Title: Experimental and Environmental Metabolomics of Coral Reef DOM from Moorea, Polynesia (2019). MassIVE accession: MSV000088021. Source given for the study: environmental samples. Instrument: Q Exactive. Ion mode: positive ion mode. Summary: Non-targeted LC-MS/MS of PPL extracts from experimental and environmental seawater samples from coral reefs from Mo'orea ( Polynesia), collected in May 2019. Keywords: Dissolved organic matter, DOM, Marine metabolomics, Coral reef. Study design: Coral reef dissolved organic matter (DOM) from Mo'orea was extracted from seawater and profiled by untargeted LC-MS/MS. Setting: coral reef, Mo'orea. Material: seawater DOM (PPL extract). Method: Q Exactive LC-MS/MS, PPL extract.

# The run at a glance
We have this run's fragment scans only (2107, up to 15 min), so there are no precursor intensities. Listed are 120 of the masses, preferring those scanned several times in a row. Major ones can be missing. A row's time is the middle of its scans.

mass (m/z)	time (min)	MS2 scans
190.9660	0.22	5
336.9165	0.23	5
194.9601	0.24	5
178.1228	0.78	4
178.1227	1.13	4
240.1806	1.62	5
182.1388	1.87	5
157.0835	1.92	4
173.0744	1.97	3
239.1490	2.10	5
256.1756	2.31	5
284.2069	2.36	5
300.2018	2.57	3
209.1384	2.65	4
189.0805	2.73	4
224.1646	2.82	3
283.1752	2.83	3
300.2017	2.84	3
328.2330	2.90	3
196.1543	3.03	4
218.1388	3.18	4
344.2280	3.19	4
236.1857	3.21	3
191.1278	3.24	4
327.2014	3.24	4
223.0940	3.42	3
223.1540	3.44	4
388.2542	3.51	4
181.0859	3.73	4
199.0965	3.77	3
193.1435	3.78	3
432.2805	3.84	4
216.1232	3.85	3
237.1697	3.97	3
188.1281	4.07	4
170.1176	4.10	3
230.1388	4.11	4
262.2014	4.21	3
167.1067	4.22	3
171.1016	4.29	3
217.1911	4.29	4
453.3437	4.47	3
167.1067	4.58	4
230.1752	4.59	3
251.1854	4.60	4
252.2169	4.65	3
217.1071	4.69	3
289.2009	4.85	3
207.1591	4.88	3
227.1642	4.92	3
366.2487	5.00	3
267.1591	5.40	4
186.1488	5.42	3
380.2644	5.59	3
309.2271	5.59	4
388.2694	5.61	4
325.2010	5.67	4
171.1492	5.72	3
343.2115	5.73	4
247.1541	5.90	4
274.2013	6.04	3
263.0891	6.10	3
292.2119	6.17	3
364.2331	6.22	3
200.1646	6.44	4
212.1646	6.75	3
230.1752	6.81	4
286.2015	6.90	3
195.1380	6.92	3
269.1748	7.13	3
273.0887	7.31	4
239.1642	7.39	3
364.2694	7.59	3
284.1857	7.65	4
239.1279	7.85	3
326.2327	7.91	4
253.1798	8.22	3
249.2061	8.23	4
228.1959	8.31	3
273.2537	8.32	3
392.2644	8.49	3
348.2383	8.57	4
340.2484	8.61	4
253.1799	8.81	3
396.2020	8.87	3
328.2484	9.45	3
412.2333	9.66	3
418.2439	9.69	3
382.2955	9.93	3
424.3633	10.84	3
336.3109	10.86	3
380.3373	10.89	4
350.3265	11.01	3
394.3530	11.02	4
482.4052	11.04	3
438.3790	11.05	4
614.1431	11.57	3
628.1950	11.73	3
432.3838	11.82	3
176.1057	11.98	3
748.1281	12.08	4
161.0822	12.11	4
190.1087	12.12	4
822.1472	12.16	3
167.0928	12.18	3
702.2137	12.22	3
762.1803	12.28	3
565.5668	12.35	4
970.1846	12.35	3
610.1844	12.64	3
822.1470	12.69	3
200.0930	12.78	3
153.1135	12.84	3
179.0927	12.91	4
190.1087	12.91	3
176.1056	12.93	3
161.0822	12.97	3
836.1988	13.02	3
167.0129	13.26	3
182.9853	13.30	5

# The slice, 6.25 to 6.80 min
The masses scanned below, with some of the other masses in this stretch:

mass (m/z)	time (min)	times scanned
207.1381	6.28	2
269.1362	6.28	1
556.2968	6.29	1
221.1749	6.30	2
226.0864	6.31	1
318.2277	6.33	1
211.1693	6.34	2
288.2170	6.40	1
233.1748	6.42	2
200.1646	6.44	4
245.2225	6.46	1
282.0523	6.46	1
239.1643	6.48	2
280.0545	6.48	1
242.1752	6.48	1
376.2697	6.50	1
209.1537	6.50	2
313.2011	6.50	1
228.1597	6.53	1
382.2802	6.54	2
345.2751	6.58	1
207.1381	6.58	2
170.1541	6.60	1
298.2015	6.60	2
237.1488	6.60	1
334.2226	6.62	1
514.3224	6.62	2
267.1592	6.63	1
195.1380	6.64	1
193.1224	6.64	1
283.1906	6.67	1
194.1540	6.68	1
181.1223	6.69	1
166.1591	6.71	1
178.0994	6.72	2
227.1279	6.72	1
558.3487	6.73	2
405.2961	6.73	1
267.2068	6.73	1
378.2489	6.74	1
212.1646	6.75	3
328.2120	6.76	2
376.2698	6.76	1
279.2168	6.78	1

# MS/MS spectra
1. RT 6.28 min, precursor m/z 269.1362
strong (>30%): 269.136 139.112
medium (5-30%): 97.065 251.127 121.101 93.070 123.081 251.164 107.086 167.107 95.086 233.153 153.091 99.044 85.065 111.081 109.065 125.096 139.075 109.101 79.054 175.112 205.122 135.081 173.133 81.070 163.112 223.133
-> Best ion formula, uncertain: C12H22NaO5+. The call may need more than this one scan. Estimated probability 0.69.
Peak formulas, by exact mass:
269.136 precursor
175.112 C12H15O+
167.107 C10H15O2+
163.112 C11H15O+
153.091 C9H13O2+
139.112 C9H15O+ (loss of C3H7NaO4)
139.075 C8H11O2+
135.081 C9H11O+
125.096 C8H13O+ (loss of C4H9NaO4)
123.081 C8H11O+
111.081 C7H11O+ (loss of C5H11NaO4)
109.101 C8H13+ (loss of C4H9NaO5)
109.065 C7H9O+
107.086 C8H11+
99.044 C5H7O2+ (loss of C7H15NaO3)
97.065 C6H9O+ (loss of C6H13NaO4)
95.086 C7H11+ (loss of C5H11NaO5)
93.070 C7H9+
85.065 C5H9O+ (loss of C7H13NaO4)
81.070 C6H9+ (loss of C6H13NaO5)
79.054 C6H7+

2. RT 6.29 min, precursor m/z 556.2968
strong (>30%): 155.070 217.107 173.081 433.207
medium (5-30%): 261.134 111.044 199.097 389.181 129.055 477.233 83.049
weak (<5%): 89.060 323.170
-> Ion C24H46NO13+, likely [M+NH4]+ of C24H42O13; structure open. Estimated probability 0.97. Likely class: Carboxylic acids and derivatives.
Candidates for C24H42O13 [M+NH4]+, with the chance of each:
O=C(CCCCC(=O)OCCOCCOC(=O)CCCCC(=O)OCCOCCO)OCCOCCO (in silico): 0.18
not listed: 0.82
Peak formulas, by exact mass:
477.233 C22H37O11+
261.134 C12H21O6+
217.107 C10H17O5+
199.097 C10H15O4+
173.081 C8H13O4+
155.070 C8H11O3+
129.055 C6H9O3+
111.044 C6H7O2+
89.060 C4H9O2+
83.049 C5H7O+

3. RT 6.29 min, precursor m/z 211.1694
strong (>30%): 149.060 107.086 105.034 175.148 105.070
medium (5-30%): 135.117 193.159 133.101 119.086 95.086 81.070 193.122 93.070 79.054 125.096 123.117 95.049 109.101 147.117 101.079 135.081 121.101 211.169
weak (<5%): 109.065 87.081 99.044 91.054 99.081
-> Ion C13H23O2+, likely [M+H]+ of C13H22O2; structure open. Estimated probability 0.92.
Peak formulas, by exact mass:
211.169 precursor
193.159 C13H21O+ (loss of H2O)
175.148 C13H19+ (loss of 2 H2O)
147.117 C11H15+
135.117 C10H15+ (loss of C3H8O2)
133.101 C10H13+
125.096 C8H13O+ (loss of C5H10O)
123.117 C9H15+ (loss of C4H8O2)
109.101 C8H13+ (loss of C5H10O2)
109.065 C7H9O+ (loss of C6H14O)
107.086 C8H11+ (loss of C5H12O2)
105.070 C8H9+
99.081 C6H11O+ (loss of C7H12O)
99.044 C5H7O2+ (loss of C8H16)
95.086 C7H11+ (loss of C6H12O2)
95.049 C6H7O+ (loss of C7H16O)
93.070 C7H9+ (loss of C6H14O2)
91.054 C7H7+
87.081 C5H11O+ (loss of C8H12O)
81.070 C6H9+ (loss of C7H14O2)
79.054 C6H7+ (loss of C7H16O2)

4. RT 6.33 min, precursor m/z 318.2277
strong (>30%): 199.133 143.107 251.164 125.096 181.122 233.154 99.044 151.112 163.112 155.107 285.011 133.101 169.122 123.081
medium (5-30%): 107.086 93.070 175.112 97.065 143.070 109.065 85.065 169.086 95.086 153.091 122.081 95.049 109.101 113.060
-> Best ion formula, uncertain: C16H32NO5+. Estimated probability 0.57.
Peak formulas, by exact mass:
251.164 C15H23O3+
233.154 C15H21O2+
199.133 C11H19O3+ (loss of C5H13NO2)
169.122 C10H17O2+ (loss of C6H15NO3)
169.086 C9H13O3+
163.112 C11H15O+
155.107 C9H15O2+ (loss of C7H17NO3)
153.091 C9H13O2+
151.112 C10H15O+
143.107 C8H15O2+ (loss of C8H17NO3)
143.070 C7H11O3+ (loss of C9H21NO2)
133.101 C10H13+
125.096 C8H13O+ (loss of C8H19NO4)
123.081 C8H11O+
122.081 C4H12NO3+ (loss of C12H20O2)
113.060 C6H9O2+
109.101 C8H13+
109.065 C7H9O+
107.086 C8H11+
99.044 C5H7O2+
97.065 C6H9O+
95.086 C7H11+
95.049 C6H7O+
93.070 C7H9+
85.065 C5H9O+

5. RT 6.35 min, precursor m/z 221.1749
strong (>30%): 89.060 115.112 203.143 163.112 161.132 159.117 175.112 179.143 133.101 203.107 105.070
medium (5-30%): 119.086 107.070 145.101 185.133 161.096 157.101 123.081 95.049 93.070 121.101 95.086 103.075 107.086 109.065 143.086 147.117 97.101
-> Ion C11H25O4+, likely [M+H]+ of C11H24O4; structure open.

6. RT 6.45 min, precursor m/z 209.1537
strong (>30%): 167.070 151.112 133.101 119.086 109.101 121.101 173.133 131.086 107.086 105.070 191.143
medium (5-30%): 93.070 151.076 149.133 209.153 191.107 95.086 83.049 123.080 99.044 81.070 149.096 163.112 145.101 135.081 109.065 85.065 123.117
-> Composition C13H21O2+; not identified further. Estimated probability 1.00.
Peak formulas, by exact mass:
209.153 precursor
191.143 C13H19O+ (loss of H2O)
173.133 C13H17+ (loss of 2 H2O)
163.112 C11H15O+ (loss of C2H6O)
151.112 C10H15O+ (loss of C3H6O)
151.076 C9H11O2+ (loss of C4H10)
149.133 C11H17+ (loss of C2H4O2)
149.096 C10H13O+ (loss of C3H8O)
145.101 C11H13+
135.081 C9H11O+ (loss of C4H10O)
133.101 C10H13+ (loss of C3H8O2)
131.086 C10H11+
123.117 C9H15+ (loss of C4H6O2)
123.080 C8H11O+ (loss of C5H10O)
119.086 C9H11+ (loss of C4H10O2)
109.101 C8H13+ (loss of C5H8O2)
109.065 C7H9O+ (loss of C6H12O)
107.086 C8H11+ (loss of C5H10O2)
105.070 C8H9+ (loss of C5H12O2)
99.044 C5H7O2+ (loss of C8H14)
95.086 C7H11+ (loss of C6H10O2)
93.070 C7H9+ (loss of C6H12O2)
85.065 C5H9O+ (loss of C8H12O)
83.049 C5H7O+ (loss of C8H14O)
81.070 C6H9+ (loss of C7H12O2)

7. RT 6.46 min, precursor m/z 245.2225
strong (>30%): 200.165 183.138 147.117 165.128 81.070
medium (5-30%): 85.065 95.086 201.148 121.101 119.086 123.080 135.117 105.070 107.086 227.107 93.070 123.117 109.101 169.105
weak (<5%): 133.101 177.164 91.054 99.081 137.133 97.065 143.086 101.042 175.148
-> Composition C13H29N2O2+; not identified further. Another ion of the same compound would help confirm this. Estimated probability 0.94.
Peak formulas, by exact mass:
200.165 C11H22NO2+ (loss of C2H7N)
137.133 C10H17+
135.117 C10H15+
133.101 C10H13+
123.117 C9H15+
123.080 C8H11O+
119.086 C9H11+
109.101 C8H13+
107.086 C8H11+
105.070 C8H9+
99.081 C6H11O+ (loss of C7H18N2O)
97.065 C6H9O+
95.086 C7H11+
93.070 C7H9+
91.054 C7H7+
85.065 C5H9O+ (loss of C8H20N2O)
81.070 C6H9+

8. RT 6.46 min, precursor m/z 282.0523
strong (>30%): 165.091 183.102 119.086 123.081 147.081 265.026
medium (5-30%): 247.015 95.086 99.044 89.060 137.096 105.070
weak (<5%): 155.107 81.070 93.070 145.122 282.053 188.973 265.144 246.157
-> Losses from the precursor: NH3 to 265.026, H2O + NH3 to 247.015. Small ions: 165.091 C10H13O2+, 123.081 C8H11O+, 119.086 C9H11+, 105.070 C8H9+, 99.044 C5H7O2+, 95.086 C7H11+, 89.060 C4H9O2+.

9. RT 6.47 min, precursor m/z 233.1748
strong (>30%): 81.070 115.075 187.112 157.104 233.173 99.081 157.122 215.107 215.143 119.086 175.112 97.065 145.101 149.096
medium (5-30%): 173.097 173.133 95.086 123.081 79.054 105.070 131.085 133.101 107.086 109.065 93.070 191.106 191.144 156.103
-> Composition C12H25O4+; not identified further. A better scan would help confirm this. Estimated probability 0.95.
Peak formulas, by exact mass:
233.173 precursor
157.122 C9H17O2+ (loss of C3H8O2)
149.096 C10H13O+
145.101 C11H13+
133.101 C10H13+
131.085 C10H11+
123.081 C8H11O+
119.086 C9H11+
115.075 C6H11O2+ (loss of C6H14O2)
109.065 C7H9O+
107.086 C8H11+
105.070 C8H9+
99.081 C6H11O+ (loss of C6H14O3)
97.065 C6H9O+
95.086 C7H11+
93.070 C7H9+
81.070 C6H9+
79.054 C6H7+

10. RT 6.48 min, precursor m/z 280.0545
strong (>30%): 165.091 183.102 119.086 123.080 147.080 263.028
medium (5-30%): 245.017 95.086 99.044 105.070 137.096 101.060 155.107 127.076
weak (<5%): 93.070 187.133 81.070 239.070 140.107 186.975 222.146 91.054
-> Ion C10H19BrNO3+, likely [M+NH4]+ of C10H15BrO3; structure open. Estimated probability 0.91.
Peak formulas, by exact mass:
263.028 C10H16BrO3+ (loss of NH3)
245.017 C10H14BrO2+ (loss of H2O + NH3)
187.133 C10H19O3+ (loss of BrN)
155.107 C9H15O2+ (loss of CH4BrNO)
147.080 C10H11O+
137.096 C9H13O+
127.076 C7H11O2+ (loss of C3H8BrNO)
123.080 C8H11O+
119.086 C9H11+
105.070 C8H9+
101.060 C5H9O2+ (loss of C5H10BrNO)
99.044 C5H7O2+ (loss of C5H12BrNO)
95.086 C7H11+ (loss of C3H8BrNO3)
93.070 C7H9+
81.070 C6H9+ (loss of C4H10BrNO3)

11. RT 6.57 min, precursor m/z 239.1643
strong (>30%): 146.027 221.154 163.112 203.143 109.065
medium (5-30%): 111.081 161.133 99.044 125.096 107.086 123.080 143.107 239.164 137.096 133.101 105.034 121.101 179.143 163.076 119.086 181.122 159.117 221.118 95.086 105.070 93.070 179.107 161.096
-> Ion C14H23O3+, likely [M+H]+ of C14H22O3; structure open. Estimated probability 0.70.
Peak formulas, by exact mass:
239.164 precursor
221.154 C14H21O2+ (loss of H2O)
203.143 C14H19O+ (loss of 2 H2O)
181.122 C11H17O2+ (loss of C3H6O)
179.143 C12H19O+ (loss of C2H4O2)
179.107 C11H15O2+ (loss of C3H8O)
163.112 C11H15O+ (loss of C3H8O2)
161.133 C12H17+ (loss of C2H6O3)
161.096 C11H13O+
159.117 C12H15+
143.107 C8H15O2+ (loss of C6H8O)
137.096 C9H13O+ (loss of C5H10O2)
133.101 C10H13+ (loss of C4H10O3)
125.096 C8H13O+ (loss of C6H10O2)
123.080 C8H11O+ (loss of C6H12O2)
119.086 C9H11+ (loss of C5H12O3)
111.081 C7H11O+ (loss of C7H12O2)
109.065 C7H9O+ (loss of C7H14O2)
107.086 C8H11+ (loss of C6H12O3)
105.070 C8H9+ (loss of C6H14O3)
105.034 C7H5O+
99.044 C5H7O2+ (loss of C9H16O)
95.086 C7H11+ (loss of C7H12O3)
93.070 C7H9+ (loss of C7H14O3)

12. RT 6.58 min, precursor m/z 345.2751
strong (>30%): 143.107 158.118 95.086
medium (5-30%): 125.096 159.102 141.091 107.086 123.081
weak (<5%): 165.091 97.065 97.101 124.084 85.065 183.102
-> Formula candidates: C18H37N2O4+, score 0.72. Top candidate: [M+H]+ of C18H36N2O4. If C18H37N2O4+: fragments: 165.091 C10H13O2+, 159.102 C8H15O3+, 158.118 C8H16NO2+, 143.107 C8H15O2+, 141.091 C8H13O2+, 125.096 C8H13O+, 123.081 C8H11O+, 107.086 C8H11+, 97.065 C6H9O+, 95.086 C7H11+.

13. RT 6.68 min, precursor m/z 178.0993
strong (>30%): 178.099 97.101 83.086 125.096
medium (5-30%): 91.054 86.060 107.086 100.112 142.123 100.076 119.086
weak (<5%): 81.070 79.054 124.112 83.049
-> Tentatively 8-chlorooctanamide, NC(=O)CCCCCCCCl (C8H16ClNO, [M+H]+). Estimated probability 0.64. Likely class: Fatty Acyls.
Candidates for C8H16ClNO [M+H]+, with the chance of each:
8-chlorooctanamide, NC(=O)CCCCCCCCl: 0.64
not listed: 0.36
Peak formulas, by exact mass:
178.099 precursor
142.123 C8H16NO+ (loss of HCl)
100.112 C6H14N+ (loss of C2H3ClO)
100.076 C5H10NO+ (loss of C3H7Cl)
97.101 C7H13+ (loss of CH4ClNO)
86.060 C4H8NO+ (loss of C4H9Cl)
83.086 C6H11+ (loss of C2H6ClNO)
81.070 C6H9+
79.054 C6H7+

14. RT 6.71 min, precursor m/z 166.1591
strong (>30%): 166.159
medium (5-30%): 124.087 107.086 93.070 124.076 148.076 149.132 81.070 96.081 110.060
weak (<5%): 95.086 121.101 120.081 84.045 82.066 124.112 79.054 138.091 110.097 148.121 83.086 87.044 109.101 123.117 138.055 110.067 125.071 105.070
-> Composition C11H20N+; not identified further. Estimated probability 0.99.
Peak formulas, by exact mass:
166.159 precursor
149.132 C11H17+ (loss of NH3)
124.112 C8H14N+ (loss of C3H6)
123.117 C9H15+ (loss of C2H5N)
110.097 C7H12N+ (loss of C4H8)
109.101 C8H13+ (loss of C3H7N)
107.086 C8H11+ (loss of C3H9N)
96.081 C6H10N+ (loss of C5H10)
95.086 C7H11+ (loss of C4H9N)
93.070 C7H9+ (loss of C4H11N)
83.086 C6H11+ (loss of C5H9N)
82.066 C5H8N+ (loss of C6H12)
81.070 C6H9+ (loss of C5H11N)
79.054 C6H7+ (loss of C5H13N)

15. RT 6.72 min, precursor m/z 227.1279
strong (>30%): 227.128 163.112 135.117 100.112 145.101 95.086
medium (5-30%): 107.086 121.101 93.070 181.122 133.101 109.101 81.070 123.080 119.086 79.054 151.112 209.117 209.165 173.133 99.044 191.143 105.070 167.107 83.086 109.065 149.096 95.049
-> Ion C12H19O4+, likely [M+H]+ of C12H18O4; structure open. Estimated probability 0.87.
Peak formulas, by exact mass:
227.128 precursor
209.117 C12H17O3+ (loss of H2O)
181.122 C11H17O2+ (loss of CH2O2)
167.107 C10H15O2+ (loss of C2H4O2)
163.112 C11H15O+ (loss of CH2O2 + H2O)
151.112 C10H15O+ (loss of C2H4O3)
149.096 C10H13O+ (loss of C2H6O3)
145.101 C11H13+
135.117 C10H15+ (loss of C2H4O4)
133.101 C10H13+ (loss of C2H6O4)
123.080 C8H11O+ (loss of C4H8O3)
119.086 C9H11+ (loss of C3H8O4)
109.101 C8H13+ (loss of C4H6O4)
109.065 C7H9O+ (loss of C5H10O3)
107.086 C8H11+ (loss of C4H8O4)
105.070 C8H9+ (loss of C4H10O4)
99.044 C5H7O2+ (loss of C7H12O2)
95.086 C7H11+ (loss of C5H8O4)
95.049 C6H7O+ (loss of C6H12O3)
93.070 C7H9+ (loss of C5H10O4)
83.086 C6H11+ (loss of C6H8O4)
81.070 C6H9+ (loss of C6H10O4)
79.054 C6H7+ (loss of C6H12O4)

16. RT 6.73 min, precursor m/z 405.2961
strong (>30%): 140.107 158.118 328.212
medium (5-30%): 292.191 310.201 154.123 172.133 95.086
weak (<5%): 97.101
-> Ion C20H41N2O6+, likely [M+NH4]+ of C20H37NO6; structure open. Estimated probability 0.73.
Peak formulas, by exact mass:
328.212 C17H30NO5+
310.201 C17H28NO4+
292.191 C17H26NO3+
172.133 C9H18NO2+
158.118 C8H16NO2+
154.123 C9H16NO+
140.107 C8H14NO+
97.101 C7H13+
95.086 C7H11+

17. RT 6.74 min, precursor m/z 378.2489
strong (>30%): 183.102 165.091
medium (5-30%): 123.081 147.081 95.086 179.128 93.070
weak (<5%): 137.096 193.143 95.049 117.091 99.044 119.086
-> Ion C18H36NO7+, likely [M+NH4]+ of C18H32O7; structure open. Estimated probability 0.87.
Peak formulas, by exact mass:
193.143 C9H21O4+ (loss of C9H15NO3)
183.102 C10H15O3+
179.128 C8H19O4+ (loss of C10H17NO3)
165.091 C10H13O2+
147.081 C10H11O+
137.096 C9H13O+
123.081 C8H11O+
95.086 C7H11+
93.070 C7H9+

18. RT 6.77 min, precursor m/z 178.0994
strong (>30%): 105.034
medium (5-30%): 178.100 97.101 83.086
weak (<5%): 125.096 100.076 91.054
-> Tentatively 8-chlorooctanamide, NC(=O)CCCCCCCCl (C8H16ClNO, [M+H]+). Estimated probability 0.57.
Candidates for C8H16ClNO [M+H]+, with the chance of each:
8-chlorooctanamide, NC(=O)CCCCCCCCl: 0.57
not listed: 0.43
Peak formulas, by exact mass:
178.100 precursor
97.101 C7H13+ (loss of CH4ClNO)
83.086 C6H11+ (loss of C2H6ClNO)

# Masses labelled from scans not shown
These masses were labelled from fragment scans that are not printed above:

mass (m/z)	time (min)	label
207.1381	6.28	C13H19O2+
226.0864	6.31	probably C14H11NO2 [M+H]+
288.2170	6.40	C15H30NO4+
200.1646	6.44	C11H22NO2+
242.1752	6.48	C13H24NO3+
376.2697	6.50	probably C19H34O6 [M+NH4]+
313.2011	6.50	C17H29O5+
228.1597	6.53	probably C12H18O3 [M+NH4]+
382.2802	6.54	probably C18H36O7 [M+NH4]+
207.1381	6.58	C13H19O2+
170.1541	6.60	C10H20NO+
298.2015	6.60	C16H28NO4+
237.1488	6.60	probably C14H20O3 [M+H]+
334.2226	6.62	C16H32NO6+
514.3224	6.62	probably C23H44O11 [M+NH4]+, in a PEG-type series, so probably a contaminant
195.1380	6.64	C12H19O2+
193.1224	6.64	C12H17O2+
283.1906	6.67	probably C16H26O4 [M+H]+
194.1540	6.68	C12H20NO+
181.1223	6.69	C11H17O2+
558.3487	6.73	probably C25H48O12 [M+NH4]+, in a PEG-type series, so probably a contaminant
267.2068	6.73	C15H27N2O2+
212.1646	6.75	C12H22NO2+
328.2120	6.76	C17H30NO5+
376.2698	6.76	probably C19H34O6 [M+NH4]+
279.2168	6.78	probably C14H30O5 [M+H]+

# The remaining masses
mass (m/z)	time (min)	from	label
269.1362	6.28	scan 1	tentatively C12H22NaO5+
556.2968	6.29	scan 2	probably C24H42O13 [M+NH4]+
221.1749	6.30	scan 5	probably C11H24O4 [M+H]+
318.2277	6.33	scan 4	tentatively C16H32NO5+
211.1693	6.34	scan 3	probably C13H22O2 [M+H]+
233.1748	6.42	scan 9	probably C12H25O4+
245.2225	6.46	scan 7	probably C13H29N2O2+
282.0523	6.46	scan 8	not assigned
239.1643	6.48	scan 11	probably C14H22O3 [M+H]+
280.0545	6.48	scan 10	probably C10H15BrO3 [M+NH4]+
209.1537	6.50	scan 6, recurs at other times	C13H21O2+ (perhaps background, or a peak's tail)
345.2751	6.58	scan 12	not assigned
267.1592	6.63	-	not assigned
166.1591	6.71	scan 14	C11H20N+
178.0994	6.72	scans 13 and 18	tentatively 8-chlorooctanamide, C8H16ClNO [M+H]+
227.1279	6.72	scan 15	probably C12H18O4 [M+H]+
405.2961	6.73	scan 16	probably C20H37NO6 [M+NH4]+
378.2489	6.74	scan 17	probably C18H32O7 [M+NH4]+